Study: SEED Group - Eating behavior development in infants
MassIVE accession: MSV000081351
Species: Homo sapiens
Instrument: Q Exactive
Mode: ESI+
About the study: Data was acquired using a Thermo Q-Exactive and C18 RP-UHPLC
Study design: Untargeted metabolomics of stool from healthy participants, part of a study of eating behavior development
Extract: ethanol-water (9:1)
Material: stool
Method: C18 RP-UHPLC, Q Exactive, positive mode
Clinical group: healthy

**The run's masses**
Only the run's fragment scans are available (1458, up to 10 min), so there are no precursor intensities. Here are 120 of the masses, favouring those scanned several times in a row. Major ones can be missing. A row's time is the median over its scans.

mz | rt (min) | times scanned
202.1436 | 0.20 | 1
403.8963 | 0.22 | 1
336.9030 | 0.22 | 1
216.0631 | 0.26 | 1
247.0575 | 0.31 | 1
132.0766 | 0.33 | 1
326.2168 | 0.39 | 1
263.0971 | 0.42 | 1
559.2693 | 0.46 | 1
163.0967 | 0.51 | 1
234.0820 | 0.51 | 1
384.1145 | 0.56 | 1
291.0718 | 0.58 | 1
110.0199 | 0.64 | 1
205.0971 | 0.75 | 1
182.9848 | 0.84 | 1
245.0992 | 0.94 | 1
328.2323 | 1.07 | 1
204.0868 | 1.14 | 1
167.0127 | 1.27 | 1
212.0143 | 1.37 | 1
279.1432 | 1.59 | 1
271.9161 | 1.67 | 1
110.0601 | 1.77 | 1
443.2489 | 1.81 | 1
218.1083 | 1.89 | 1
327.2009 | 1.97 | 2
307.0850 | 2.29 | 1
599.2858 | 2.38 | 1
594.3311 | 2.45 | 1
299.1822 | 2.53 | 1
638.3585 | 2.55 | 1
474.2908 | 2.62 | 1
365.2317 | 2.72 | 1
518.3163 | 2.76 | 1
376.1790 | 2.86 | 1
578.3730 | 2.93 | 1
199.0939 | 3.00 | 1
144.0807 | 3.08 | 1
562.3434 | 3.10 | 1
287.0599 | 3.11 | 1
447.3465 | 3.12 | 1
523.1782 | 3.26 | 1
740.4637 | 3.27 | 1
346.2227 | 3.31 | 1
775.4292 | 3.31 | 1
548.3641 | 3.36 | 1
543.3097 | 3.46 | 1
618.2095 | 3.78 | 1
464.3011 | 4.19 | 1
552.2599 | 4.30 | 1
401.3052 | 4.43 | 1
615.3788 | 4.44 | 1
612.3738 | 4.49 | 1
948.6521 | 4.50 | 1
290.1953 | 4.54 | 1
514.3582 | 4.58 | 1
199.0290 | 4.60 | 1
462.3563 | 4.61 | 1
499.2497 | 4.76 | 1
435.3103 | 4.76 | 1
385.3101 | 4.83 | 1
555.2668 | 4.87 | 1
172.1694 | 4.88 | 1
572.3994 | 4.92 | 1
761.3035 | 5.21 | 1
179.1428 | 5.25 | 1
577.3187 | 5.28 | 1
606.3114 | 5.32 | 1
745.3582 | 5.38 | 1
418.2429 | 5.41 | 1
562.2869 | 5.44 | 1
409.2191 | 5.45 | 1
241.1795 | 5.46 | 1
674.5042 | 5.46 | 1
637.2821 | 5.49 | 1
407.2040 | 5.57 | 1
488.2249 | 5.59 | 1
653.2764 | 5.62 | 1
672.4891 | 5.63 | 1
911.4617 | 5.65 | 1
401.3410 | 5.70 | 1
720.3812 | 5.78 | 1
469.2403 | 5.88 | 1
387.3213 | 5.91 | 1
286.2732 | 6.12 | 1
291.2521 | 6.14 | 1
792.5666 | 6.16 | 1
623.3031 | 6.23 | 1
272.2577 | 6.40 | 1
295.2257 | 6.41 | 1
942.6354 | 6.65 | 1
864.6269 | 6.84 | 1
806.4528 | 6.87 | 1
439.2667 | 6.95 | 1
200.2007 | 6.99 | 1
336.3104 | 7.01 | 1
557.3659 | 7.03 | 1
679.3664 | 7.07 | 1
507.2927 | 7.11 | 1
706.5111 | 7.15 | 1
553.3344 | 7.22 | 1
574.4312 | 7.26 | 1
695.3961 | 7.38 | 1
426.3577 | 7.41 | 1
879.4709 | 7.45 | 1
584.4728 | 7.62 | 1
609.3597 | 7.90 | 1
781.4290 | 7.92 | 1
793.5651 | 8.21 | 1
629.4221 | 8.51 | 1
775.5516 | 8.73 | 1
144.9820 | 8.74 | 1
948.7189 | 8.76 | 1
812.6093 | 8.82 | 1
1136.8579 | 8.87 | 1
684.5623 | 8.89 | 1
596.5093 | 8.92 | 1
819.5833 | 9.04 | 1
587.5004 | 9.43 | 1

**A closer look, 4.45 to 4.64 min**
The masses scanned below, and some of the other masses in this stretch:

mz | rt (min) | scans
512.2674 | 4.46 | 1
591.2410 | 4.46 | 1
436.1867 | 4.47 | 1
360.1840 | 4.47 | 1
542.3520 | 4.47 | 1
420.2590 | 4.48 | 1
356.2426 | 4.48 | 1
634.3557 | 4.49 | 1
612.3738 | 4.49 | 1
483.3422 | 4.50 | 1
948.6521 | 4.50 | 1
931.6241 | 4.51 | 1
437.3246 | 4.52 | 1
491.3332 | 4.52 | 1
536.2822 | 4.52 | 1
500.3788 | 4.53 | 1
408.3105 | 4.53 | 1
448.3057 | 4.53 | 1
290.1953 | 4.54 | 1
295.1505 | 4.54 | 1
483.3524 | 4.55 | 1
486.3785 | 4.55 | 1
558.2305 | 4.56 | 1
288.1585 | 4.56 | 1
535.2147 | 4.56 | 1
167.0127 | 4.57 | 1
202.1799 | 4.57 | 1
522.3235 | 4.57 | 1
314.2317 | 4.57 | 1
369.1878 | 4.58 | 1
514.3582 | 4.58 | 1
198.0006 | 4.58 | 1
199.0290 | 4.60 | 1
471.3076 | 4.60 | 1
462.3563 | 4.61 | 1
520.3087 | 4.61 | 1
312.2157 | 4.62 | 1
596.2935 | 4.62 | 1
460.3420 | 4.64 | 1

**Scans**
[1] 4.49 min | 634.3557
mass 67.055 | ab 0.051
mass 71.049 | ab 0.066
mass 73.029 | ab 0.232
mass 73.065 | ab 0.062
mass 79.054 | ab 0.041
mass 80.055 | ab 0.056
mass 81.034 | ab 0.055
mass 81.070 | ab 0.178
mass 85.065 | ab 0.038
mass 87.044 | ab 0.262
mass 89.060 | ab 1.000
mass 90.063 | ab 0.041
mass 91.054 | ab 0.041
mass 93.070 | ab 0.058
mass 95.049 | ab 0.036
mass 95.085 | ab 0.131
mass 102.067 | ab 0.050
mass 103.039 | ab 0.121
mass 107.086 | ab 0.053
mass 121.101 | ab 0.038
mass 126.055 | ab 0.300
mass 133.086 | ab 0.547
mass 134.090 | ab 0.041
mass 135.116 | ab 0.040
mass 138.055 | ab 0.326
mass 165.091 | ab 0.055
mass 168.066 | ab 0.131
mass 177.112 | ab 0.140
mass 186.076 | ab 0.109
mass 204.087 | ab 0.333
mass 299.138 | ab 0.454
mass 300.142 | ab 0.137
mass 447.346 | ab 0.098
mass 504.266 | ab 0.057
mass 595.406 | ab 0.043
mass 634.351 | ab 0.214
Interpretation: C32H53NNaO10+; most likely C32H53NO10 as [M+Na]+. No structure assigned. Another ion of the same compound would help confirm this. Estimated probability 0.79.
Assigned peaks:
634.351 C32H53NNaO10+ precursor
204.087 C8H14NO5+
186.076 C8H12NO4+
177.112 C8H17O4+
168.066 C8H10NO3+
165.091 C10H13O2+
138.055 C7H8NO2+
126.055 C6H8NO2+
107.086 C8H11+
103.039 C4H7O3+
95.085 C7H11+
93.070 C7H9+
91.054 C7H7+
89.060 C4H9O2+
87.044 C4H7O2+
81.070 C6H9+
81.034 C5H5O+
79.054 C6H7+
73.065 C4H9O+
73.029 C3H5O2+
71.049 C4H7O+
67.055 C5H7+

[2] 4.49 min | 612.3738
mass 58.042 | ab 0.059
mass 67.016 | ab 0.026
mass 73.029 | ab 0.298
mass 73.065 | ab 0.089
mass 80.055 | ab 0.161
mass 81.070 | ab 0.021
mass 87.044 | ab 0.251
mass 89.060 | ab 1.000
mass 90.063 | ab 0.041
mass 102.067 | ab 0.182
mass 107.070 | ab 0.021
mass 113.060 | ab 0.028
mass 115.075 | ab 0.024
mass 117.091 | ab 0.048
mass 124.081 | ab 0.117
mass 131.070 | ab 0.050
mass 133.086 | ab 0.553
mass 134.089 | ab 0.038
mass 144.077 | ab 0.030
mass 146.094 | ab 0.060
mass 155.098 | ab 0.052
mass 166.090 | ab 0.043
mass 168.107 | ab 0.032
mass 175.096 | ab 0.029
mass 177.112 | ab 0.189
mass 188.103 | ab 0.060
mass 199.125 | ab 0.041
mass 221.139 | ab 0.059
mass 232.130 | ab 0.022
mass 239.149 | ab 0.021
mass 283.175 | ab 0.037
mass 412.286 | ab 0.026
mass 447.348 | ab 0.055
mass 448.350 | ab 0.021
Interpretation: Appears at about the same time as scan 1, and together they fit one molecule, C32H53NO10, as [M+Na]+ there and [M+H]+ here. So this ion is probably C32H54NO10+.
Assigned peaks:
447.348 C28H47O4+
221.139 C10H21O5+
177.112 C8H17O4+
131.070 C6H11O3+
117.091 C6H13O2+
89.060 C4H9O2+
87.044 C4H7O2+
73.065 C4H9O+
73.029 C3H5O2+

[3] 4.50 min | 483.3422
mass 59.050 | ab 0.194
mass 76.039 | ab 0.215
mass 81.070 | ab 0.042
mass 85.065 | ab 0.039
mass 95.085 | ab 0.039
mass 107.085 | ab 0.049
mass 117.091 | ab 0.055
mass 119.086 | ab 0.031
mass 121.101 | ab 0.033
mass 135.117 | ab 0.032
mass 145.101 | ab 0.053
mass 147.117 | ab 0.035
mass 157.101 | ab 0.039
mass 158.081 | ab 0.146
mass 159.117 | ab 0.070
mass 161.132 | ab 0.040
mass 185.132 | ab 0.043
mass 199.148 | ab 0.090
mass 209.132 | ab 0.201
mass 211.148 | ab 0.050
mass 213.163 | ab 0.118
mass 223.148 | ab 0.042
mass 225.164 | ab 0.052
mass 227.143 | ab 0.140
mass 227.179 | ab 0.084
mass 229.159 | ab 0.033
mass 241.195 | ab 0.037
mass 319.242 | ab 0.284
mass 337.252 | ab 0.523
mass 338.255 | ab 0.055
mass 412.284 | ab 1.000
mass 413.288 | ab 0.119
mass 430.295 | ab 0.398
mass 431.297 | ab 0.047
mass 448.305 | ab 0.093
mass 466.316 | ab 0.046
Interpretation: [M+NH4]+, C26H43NO6, C1(O)CC2C(C(O)CC3CC(O)CCC32C)C2CCC(C(C)CCC(=O)NCC(=O)O)C12C, glycocholic acid [level 2].
Assigned peaks:
430.295 C26H40NO4+ (loss of 2 H2O + NH3)
412.284 C26H38NO3+
337.252 C24H33O+
319.242 C24H31+
241.195 C18H25+
229.159 C16H21O+
227.179 C17H23+
227.143 C16H19O+
225.164 C17H21+
223.148 C17H19+
213.163 C16H21+
211.148 C16H19+
209.132 C16H17+
199.148 C15H19+
185.132 C14H17+
161.132 C12H17+
159.117 C12H15+
158.081 C7H12NO3+
157.101 C12H13+
147.117 C11H15+
145.101 C11H13+
107.085 C8H11+
95.085 C7H11+
85.065 C5H9O+
81.070 C6H9+
76.039 C2H6NO2+

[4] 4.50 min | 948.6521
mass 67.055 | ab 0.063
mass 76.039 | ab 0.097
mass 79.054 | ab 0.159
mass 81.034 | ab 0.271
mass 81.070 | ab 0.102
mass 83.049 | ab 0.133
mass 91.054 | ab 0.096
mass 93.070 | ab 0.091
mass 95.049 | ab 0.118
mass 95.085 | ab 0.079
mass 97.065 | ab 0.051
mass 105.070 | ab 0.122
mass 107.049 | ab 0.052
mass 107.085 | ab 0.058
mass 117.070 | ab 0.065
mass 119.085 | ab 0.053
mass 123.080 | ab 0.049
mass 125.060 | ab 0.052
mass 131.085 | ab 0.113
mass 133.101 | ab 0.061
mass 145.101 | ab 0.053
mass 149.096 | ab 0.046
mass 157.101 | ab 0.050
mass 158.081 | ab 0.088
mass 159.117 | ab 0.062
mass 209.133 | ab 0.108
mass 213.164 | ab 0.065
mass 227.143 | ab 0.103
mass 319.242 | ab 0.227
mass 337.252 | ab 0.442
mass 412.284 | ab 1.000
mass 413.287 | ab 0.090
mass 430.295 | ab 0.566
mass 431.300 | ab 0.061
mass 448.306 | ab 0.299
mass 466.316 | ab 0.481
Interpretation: Elutes with scan 3, and the two masses fit one molecule, C26H43NO6, as [M+NH4]+ there and [2M+NH4]+ here. [2M+NH4]+ of C26H43NO6; probably glycocholic acid, CC(CCC(=O)NCC(=O)O)C1CCC2C3C(O)CC4CC(O)CCC4(C)C3CC(O)C12C or a near isomer. Estimated probability 0.79. Class: Steroids and steroid derivatives. Another ion of the same compound would help confirm this.
Assigned peaks:
466.316 C26H44NO6+
448.306 C26H42NO5+
430.295 C26H40NO4+
412.284 C26H38NO3+
337.252 C24H33O+
319.242 C24H31+
227.143 C16H19O+
213.164 C16H21+
209.133 C16H17+
159.117 C12H15+
158.081 C7H12NO3+
157.101 C12H13+
149.096 C10H13O+
145.101 C11H13+
131.085 C10H11+
125.060 C7H9O2+
123.080 C8H11O+
119.085 C9H11+
117.070 C9H9+
107.085 C8H11+
107.049 C7H7O+
105.070 C8H9+
97.065 C6H9O+
95.085 C7H11+
95.049 C6H7O+
93.070 C7H9+
91.054 C7H7+
83.049 C5H7O+
81.070 C6H9+
81.034 C5H5O+
79.054 C6H7+
76.039 C2H6NO2+
67.055 C5H7+

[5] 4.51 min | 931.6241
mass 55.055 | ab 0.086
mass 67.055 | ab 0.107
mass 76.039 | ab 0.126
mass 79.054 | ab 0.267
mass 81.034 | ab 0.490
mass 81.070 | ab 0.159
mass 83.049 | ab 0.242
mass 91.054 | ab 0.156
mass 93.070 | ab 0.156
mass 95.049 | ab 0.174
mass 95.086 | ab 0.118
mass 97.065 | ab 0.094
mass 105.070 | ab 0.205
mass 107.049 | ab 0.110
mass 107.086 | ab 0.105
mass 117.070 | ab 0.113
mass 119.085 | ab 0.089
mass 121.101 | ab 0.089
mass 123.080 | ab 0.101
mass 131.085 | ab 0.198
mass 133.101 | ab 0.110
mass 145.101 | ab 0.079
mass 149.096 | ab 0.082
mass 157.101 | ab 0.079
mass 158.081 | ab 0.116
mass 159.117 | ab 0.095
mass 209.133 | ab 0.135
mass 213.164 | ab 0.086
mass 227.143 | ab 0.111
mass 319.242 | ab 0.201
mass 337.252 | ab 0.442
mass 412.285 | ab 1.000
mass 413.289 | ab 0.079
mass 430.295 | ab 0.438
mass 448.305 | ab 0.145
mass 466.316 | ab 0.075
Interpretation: Comes out with scan 3, and together they fit one molecule, C26H43NO6, as [M+NH4]+ there and [2M+H]+ here. That would make the ion C52H87N2O12+.
Assigned peaks:
466.316 C26H44NO6+
448.305 C26H42NO5+
430.295 C26H40NO4+
412.285 C26H38NO3+
337.252 C24H33O+
319.242 C24H31+
227.143 C16H19O+
213.164 C16H21+
209.133 C16H17+
159.117 C12H15+
158.081 C7H12NO3+
157.101 C12H13+
149.096 C10H13O+
145.101 C11H13+
131.085 C10H11+
123.080 C8H11O+
119.085 C9H11+
117.070 C9H9+
107.086 C8H11+
107.049 C7H7O+
105.070 C8H9+
97.065 C6H9O+
95.086 C7H11+
95.049 C6H7O+
93.070 C7H9+
91.054 C7H7+
83.049 C5H7O+
81.070 C6H9+
81.034 C5H5O+
79.054 C6H7+
76.039 C2H6NO2+
67.055 C5H7+
55.055 C4H7+
Possible structures for C26H43NO6 [2M+H]+ (probability):
glycocholic acid, CC(CCC(=O)NCC(=O)O)C1CCC2C3C(O)CC4CC(O)CCC4(C)C3CC(O)C12C 0.08
glycohyocholic acid, CC(CCC(=O)NCC(=O)O)C1CCC2C3C(O)C(O)C4CC(O)CCC4(C)C3CCC12C 0.05
not listed 0.87

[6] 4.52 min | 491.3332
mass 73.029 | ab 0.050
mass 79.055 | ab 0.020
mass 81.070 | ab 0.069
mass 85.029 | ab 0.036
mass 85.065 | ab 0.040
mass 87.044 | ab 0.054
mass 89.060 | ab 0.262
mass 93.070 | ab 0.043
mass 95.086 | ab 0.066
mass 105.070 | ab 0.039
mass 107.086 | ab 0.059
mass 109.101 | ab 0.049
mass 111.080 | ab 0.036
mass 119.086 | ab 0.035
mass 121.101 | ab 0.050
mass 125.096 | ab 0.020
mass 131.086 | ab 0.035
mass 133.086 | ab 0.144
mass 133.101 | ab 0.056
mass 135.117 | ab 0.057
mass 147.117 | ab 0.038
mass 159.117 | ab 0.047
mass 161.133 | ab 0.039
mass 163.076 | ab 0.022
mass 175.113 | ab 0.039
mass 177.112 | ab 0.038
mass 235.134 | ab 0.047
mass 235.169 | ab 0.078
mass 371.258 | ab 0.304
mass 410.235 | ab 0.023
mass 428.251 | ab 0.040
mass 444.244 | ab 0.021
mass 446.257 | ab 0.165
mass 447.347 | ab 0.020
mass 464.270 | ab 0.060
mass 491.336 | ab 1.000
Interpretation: Ion formula probably C27H48NaO6+. Another ion of the same compound would help confirm this. Estimated probability 0.66.
Assigned peaks:
491.336 C27H48NaO6+ precursor
371.258 C24H35O3+
235.169 C15H23O2+
235.134 C14H19O3+
163.076 C10H11O2+
161.133 C12H17+
159.117 C12H15+
147.117 C11H15+
135.117 C10H15+
131.086 C10H11+
125.096 C8H13O+
119.086 C9H11+
111.080 C7H11O+
109.101 C8H13+
107.086 C8H11+
105.070 C8H9+
95.086 C7H11+
93.070 C7H9+
87.044 C4H7O2+
85.065 C5H9O+
85.029 C4H5O2+
81.070 C6H9+
79.055 C6H7+
73.029 C3H5O2+

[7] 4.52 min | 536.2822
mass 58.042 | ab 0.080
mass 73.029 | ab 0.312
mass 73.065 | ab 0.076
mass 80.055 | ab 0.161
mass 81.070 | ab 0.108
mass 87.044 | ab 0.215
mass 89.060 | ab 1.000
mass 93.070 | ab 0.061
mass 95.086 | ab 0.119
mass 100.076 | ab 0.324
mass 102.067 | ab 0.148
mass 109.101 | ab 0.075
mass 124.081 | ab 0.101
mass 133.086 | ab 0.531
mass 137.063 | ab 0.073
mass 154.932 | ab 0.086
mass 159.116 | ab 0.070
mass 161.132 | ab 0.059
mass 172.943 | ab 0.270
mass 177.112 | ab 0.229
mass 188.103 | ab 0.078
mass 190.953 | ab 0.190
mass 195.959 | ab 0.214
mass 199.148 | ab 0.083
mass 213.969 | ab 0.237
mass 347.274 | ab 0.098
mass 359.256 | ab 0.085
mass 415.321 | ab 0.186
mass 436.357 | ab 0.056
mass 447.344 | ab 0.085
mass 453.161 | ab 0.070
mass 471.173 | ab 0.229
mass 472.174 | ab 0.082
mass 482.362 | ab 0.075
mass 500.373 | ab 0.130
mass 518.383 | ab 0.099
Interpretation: Small ions: 161.132 C12H17+, 159.116 C12H15+, 109.101 C8H13+, 100.076 C5H10NO+, 95.086 C7H11+, 93.070 C7H9+, 89.060 C4H9O2+, 87.044 C4H7O2+, 81.070 C6H9+, 73.065 C4H9O+, 73.029 C3H5O2+. Often a marker: 89.060 (polyethylene glycol unit); isomers are possible.

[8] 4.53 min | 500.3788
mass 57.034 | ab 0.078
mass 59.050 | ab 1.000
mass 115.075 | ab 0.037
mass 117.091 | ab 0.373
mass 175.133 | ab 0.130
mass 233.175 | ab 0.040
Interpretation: Likely PPG (8), CC(O)COC(C)COC(C)COC(C)COC(C)COC(C)COC(C)COC(C)CO (C24H50O9, [M+NH4]+). Estimated probability 0.72. Class: Organooxygen compounds.
Assigned peaks:
233.175 C12H25O4+
175.133 C9H19O3+
117.091 C6H13O2+
59.050 C3H7O+
57.034 C3H5O+
Possible structures for C24H50O9 [M+NH4]+ (probability):
PPG (8), CC(O)COC(C)COC(C)COC(C)COC(C)COC(C)COC(C)COC(C)CO 0.72
CC(O)COC(C)COC(C)COC(C)COCC(C)OCC(C)OCC(C)OCC(C)O 0.06
not listed 0.22

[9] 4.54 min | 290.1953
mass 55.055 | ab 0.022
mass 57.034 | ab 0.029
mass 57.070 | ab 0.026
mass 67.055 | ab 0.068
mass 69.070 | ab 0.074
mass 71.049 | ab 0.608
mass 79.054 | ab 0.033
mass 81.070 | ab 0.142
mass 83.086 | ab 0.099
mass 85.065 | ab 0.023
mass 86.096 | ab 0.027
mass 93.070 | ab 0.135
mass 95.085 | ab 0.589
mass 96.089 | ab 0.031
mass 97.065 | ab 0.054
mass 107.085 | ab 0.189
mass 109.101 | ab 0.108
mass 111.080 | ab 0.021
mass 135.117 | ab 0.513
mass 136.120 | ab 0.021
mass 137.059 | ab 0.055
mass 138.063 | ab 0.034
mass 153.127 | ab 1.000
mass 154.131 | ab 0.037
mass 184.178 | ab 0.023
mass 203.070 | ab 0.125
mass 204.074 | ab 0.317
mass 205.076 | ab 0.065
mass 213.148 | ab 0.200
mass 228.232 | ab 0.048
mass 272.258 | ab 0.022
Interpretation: C14H28NO5+; most likely C14H24O5 as [M+NH4]+. No structure assigned. Estimated probability 0.81.
Assigned peaks:
213.148 C12H21O3+ (loss of C2H7NO2)
153.127 C10H17O+
137.059 C8H9O2+
135.117 C10H15+
109.101 C8H13+
107.085 C8H11+
97.065 C6H9O+
95.085 C7H11+
93.070 C7H9+
83.086 C6H11+
81.070 C6H9+
71.049 C4H7O+
69.070 C5H9+
67.055 C5H7+

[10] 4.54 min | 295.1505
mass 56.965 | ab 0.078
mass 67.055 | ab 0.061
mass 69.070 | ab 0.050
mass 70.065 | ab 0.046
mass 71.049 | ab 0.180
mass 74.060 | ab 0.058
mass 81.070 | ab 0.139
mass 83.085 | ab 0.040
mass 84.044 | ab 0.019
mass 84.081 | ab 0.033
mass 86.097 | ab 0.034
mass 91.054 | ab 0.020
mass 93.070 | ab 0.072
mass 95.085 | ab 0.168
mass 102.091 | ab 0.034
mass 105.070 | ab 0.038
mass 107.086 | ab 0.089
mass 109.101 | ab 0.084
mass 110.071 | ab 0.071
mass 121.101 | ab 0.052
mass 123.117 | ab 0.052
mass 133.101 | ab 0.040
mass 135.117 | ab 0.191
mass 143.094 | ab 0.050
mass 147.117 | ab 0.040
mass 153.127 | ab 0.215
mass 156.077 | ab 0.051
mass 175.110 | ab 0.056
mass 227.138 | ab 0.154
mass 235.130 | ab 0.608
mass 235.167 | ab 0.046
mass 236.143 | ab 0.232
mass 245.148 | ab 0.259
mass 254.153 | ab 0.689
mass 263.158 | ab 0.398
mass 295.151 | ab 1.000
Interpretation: Comes out with scan 9, and the two masses fit one molecule, C14H24O5, as [M+NH4]+ there and [M+Na]+ here. The ion is then C14H24NaO5+.
Assigned peaks:
295.151 C14H24NaO5+ precursor
235.130 C12H20NaO3+ (loss of C2H4O2)
175.110 C10H16NaO+
153.127 C10H17O+
147.117 C11H15+
135.117 C10H15+
123.117 C9H15+
109.101 C8H13+
107.086 C8H11+
105.070 C8H9+
95.085 C7H11+
93.070 C7H9+
83.085 C6H11+
81.070 C6H9+
71.049 C4H7O+
69.070 C5H9+
67.055 C5H7+

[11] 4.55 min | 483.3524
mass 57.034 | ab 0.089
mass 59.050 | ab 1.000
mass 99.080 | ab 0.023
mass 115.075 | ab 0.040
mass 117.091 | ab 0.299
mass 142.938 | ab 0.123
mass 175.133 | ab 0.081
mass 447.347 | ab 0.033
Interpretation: Elutes with scan 8, and the two masses fit one molecule, C24H50O9, as [M+NH4]+ there and [M+H]+ here. Putatively PPG (8) (C24H50O9, [M+H]+): CC(O)COC(C)COC(C)COC(C)COC(C)COC(C)COC(C)COC(C)CO.
Assigned peaks:
175.133 C9H19O3+
117.091 C6H13O2+
115.075 C6H11O2+
99.080 C6H11O+
59.050 C3H7O+
57.034 C3H5O+

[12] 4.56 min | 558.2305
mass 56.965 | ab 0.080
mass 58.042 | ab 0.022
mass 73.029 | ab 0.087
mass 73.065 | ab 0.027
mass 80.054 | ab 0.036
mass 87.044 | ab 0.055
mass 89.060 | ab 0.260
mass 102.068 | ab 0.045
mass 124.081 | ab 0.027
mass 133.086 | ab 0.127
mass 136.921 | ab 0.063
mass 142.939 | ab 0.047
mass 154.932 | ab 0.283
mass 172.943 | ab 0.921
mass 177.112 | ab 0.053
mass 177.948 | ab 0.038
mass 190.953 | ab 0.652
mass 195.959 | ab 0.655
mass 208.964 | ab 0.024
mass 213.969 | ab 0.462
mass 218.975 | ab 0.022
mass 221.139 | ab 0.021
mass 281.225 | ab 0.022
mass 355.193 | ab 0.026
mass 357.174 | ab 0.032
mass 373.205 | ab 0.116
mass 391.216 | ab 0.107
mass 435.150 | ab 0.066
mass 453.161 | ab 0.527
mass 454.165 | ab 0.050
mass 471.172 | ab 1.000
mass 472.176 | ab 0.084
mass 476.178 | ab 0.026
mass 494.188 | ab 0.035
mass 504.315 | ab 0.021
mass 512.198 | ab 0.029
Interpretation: Small ions: 89.060 C4H9O2+, 87.044 C4H7O2+, 73.029 C3H5O2+. Often a marker: 89.060 (polyethylene glycol unit); isomers are possible.

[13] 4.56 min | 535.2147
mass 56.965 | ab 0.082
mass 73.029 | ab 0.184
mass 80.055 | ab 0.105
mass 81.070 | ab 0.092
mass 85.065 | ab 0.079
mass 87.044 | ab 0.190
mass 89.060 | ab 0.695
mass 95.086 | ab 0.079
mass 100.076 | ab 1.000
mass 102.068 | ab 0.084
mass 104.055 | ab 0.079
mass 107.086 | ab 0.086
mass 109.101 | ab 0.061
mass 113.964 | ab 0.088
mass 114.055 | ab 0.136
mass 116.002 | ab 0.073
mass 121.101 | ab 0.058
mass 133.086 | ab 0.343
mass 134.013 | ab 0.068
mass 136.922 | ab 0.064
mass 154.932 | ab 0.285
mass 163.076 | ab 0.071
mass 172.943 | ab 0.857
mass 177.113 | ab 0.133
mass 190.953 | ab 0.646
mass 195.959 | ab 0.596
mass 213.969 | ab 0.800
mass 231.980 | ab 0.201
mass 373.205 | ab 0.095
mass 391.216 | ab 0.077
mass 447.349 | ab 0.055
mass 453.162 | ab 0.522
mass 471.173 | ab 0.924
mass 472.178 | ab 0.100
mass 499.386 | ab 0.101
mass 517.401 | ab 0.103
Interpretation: Small ions: 114.055 C5H8NO2+, 109.101 C8H13+, 107.086 C8H11+, 100.076 C5H10NO+, 95.086 C7H11+, 89.060 C4H9O2+, 87.044 C4H7O2+, 85.065 C5H9O+, 81.070 C6H9+, 73.029 C3H5O2+. Often a marker: 89.060 (polyethylene glycol unit); isomers are possible.

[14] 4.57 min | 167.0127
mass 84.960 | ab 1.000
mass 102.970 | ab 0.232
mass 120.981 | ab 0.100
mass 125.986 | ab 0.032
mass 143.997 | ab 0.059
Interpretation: Reads as inorganic or metal-containing ion. Estimated probability 0.80.

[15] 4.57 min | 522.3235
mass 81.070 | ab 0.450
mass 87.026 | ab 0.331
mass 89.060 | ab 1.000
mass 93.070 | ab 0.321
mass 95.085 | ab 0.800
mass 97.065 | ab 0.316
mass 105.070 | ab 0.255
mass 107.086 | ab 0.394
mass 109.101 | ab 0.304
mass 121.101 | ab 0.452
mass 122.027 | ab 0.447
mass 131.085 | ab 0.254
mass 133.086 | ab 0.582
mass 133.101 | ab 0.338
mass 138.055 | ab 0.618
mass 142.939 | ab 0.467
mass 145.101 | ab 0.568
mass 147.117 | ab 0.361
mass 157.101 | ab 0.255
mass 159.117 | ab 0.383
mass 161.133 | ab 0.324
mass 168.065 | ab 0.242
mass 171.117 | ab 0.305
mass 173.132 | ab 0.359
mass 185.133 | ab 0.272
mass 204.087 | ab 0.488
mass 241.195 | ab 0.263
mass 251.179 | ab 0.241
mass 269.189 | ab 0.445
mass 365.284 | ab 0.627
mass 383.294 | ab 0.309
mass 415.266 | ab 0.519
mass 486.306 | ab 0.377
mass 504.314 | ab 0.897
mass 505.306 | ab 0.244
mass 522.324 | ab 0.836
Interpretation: Ion formula probably C29H48NO5S+. Estimated probability 0.78.
Assigned peaks:
522.324 C29H48NO5S+ precursor
504.314 C29H46NO4S+ (loss of H2O)
415.266 C26H39O2S+
383.294 C26H39O2+
365.284 C26H37O+
269.189 C19H25O+
251.179 C19H23+
241.195 C18H25+
204.087 C8H14NO5+
185.133 C14H17+
173.132 C13H17+
171.117 C13H15+
168.065 C8H10NO3+
161.133 C12H17+
159.117 C12H15+
157.101 C12H13+
147.117 C11H15+
145.101 C11H13+
138.055 C7H8NO2+
131.085 C10H11+
122.027 C3H8NO2S+
109.101 C8H13+
107.086 C8H11+
105.070 C8H9+
97.065 C6H9O+
95.085 C7H11+
93.070 C7H9+
87.026 C4H7S+
81.070 C6H9+

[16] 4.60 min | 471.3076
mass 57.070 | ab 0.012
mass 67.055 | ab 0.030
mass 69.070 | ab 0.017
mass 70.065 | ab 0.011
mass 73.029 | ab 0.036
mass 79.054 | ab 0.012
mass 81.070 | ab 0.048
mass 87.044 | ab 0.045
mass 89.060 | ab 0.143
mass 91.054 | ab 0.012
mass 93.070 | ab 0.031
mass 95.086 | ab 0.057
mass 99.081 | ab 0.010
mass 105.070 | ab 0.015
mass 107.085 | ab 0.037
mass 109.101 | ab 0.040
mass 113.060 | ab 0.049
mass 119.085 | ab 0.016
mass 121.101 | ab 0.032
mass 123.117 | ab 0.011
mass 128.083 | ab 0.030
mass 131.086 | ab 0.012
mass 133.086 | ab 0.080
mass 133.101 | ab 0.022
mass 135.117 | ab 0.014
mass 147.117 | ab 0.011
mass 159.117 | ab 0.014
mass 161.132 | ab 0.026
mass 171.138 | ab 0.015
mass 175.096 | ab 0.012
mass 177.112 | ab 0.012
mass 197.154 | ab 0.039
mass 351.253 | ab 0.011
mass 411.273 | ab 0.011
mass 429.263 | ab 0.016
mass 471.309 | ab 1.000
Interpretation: Composition C27H44NaO5+; not identified further. Another ion of the same compound would help confirm this. Estimated probability 0.91.
Assigned peaks:
471.309 C27H44NaO5+ precursor
429.263 C24H38NaO5+ (loss of C3H6)
351.253 C21H35O4+
197.154 C12H21O2+
175.096 C8H15O4+
171.138 C10H19O2+
161.132 C12H17+
159.117 C12H15+
147.117 C11H15+
135.117 C10H15+
131.086 C10H11+
123.117 C9H15+
119.085 C9H11+
113.060 C6H9O2+
109.101 C8H13+
107.085 C8H11+
105.070 C8H9+
99.081 C6H11O+
95.086 C7H11+
93.070 C7H9+
91.054 C7H7+
87.044 C4H7O2+
81.070 C6H9+
79.054 C6H7+
73.029 C3H5O2+
69.070 C5H9+
67.055 C5H7+
57.070 C4H9+

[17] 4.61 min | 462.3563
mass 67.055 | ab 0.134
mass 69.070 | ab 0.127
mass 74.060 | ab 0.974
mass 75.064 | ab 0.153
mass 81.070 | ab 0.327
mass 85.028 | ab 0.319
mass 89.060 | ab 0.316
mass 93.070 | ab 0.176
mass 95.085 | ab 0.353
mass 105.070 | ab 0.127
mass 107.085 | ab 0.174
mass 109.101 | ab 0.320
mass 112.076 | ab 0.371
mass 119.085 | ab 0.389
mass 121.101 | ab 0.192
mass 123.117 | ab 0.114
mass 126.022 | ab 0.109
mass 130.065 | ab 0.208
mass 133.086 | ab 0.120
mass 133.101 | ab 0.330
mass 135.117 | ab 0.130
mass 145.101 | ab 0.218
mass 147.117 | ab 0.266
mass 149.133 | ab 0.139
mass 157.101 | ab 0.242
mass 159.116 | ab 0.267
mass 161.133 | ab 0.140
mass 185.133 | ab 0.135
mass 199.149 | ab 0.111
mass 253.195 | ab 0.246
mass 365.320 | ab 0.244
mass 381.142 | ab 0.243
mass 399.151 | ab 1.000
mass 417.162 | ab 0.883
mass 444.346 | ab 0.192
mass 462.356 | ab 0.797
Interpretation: Ion formula probably C28H48NO4+. Estimated probability 0.84.
Assigned peaks:
462.356 C28H48NO4+ precursor
444.346 C28H46NO3+ (loss of H2O)
365.320 C27H41+
253.195 C19H25+
199.149 C15H19+
185.133 C14H17+
161.133 C12H17+
159.116 C12H15+
157.101 C12H13+
149.133 C11H17+
147.117 C11H15+
145.101 C11H13+
135.117 C10H15+
130.065 C9H8N+
123.117 C9H15+
119.085 C9H11+
112.076 C6H10NO+
109.101 C8H13+
107.085 C8H11+
105.070 C8H9+
95.085 C7H11+
93.070 C7H9+
85.028 C4H5O2+
81.070 C6H9+
74.060 C3H8NO+
69.070 C5H9+
67.055 C5H7+

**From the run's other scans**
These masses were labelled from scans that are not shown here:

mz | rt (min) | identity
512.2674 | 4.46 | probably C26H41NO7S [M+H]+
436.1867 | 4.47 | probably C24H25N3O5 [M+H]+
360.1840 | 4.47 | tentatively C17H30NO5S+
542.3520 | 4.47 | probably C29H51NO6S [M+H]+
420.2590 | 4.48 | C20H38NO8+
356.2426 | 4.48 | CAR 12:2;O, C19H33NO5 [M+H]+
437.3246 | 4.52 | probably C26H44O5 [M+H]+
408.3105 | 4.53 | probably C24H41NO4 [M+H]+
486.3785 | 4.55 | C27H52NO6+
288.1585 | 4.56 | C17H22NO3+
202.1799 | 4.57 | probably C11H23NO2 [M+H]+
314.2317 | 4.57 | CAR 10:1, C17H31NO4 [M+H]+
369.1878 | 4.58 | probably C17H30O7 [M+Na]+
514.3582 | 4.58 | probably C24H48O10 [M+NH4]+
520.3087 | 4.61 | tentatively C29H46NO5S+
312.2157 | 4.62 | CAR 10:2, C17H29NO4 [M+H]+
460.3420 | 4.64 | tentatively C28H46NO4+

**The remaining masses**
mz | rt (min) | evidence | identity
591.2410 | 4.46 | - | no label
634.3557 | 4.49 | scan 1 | probably C32H53NO10 [M+Na]+
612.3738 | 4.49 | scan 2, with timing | probably [M+H]+ of the molecule that gives 634.3557 (C32H53NO10)
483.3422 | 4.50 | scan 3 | putatively glycocholic acid, C26H43NO6 [M+NH4]+
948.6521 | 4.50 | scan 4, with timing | probably [2M+NH4]+ of the molecule that gives 483.3422 (putatively glycocholic acid)
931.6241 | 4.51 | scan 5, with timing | probably [2M+H]+ of the molecule that gives 483.3422 (putatively glycocholic acid)
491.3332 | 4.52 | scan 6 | tentatively C27H48NaO6+
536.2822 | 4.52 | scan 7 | no label
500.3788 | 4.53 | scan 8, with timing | probably [M+NH4]+ of the molecule that gives 483.3524 (putatively PPG (8)), usually a lab contaminant
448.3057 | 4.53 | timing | probably [M+H-H2O]+ of the molecule that gives 483.3422 (putatively glycocholic acid)
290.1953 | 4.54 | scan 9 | probably C14H24O5 [M+NH4]+
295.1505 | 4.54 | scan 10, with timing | probably [M+Na]+ of the molecule that gives 290.1953 (C14H24O5)
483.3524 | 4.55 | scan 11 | putatively PPG (8), C24H50O9 [M+H]+, usually a lab contaminant
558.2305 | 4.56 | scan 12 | no label
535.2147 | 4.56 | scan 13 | no label
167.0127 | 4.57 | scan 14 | probably an inorganic or metal-containing ion
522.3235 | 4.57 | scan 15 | tentatively C29H48NO5S+
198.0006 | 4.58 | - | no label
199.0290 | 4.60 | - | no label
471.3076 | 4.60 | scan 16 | probably C27H44NaO5+
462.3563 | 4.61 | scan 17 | tentatively C28H48NO4+
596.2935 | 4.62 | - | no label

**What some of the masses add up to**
- At 4.49 min, 2 masses probably come from one molecule, C32H53NO10: 634.3557 [M+Na]+ and 612.3738 [M+H]+.
- At 4.50 min, 4 masses probably come from one molecule, putatively glycocholic acid (C26H43NO6): 483.3422 [M+NH4]+, 448.3057 [M+H-H2O]+, 931.6241 [2M+H]+ and 948.6521 [2M+NH4]+.
- At 4.54 min, 2 masses probably come from one molecule, C14H24O5: 290.1953 [M+NH4]+ and 295.1505 [M+Na]+.
- At 4.55 min, 2 masses probably come from one molecule, putatively PPG (8) (C24H50O9), usually a lab contaminant: 483.3524 [M+H]+ and 500.3788 [M+NH4]+.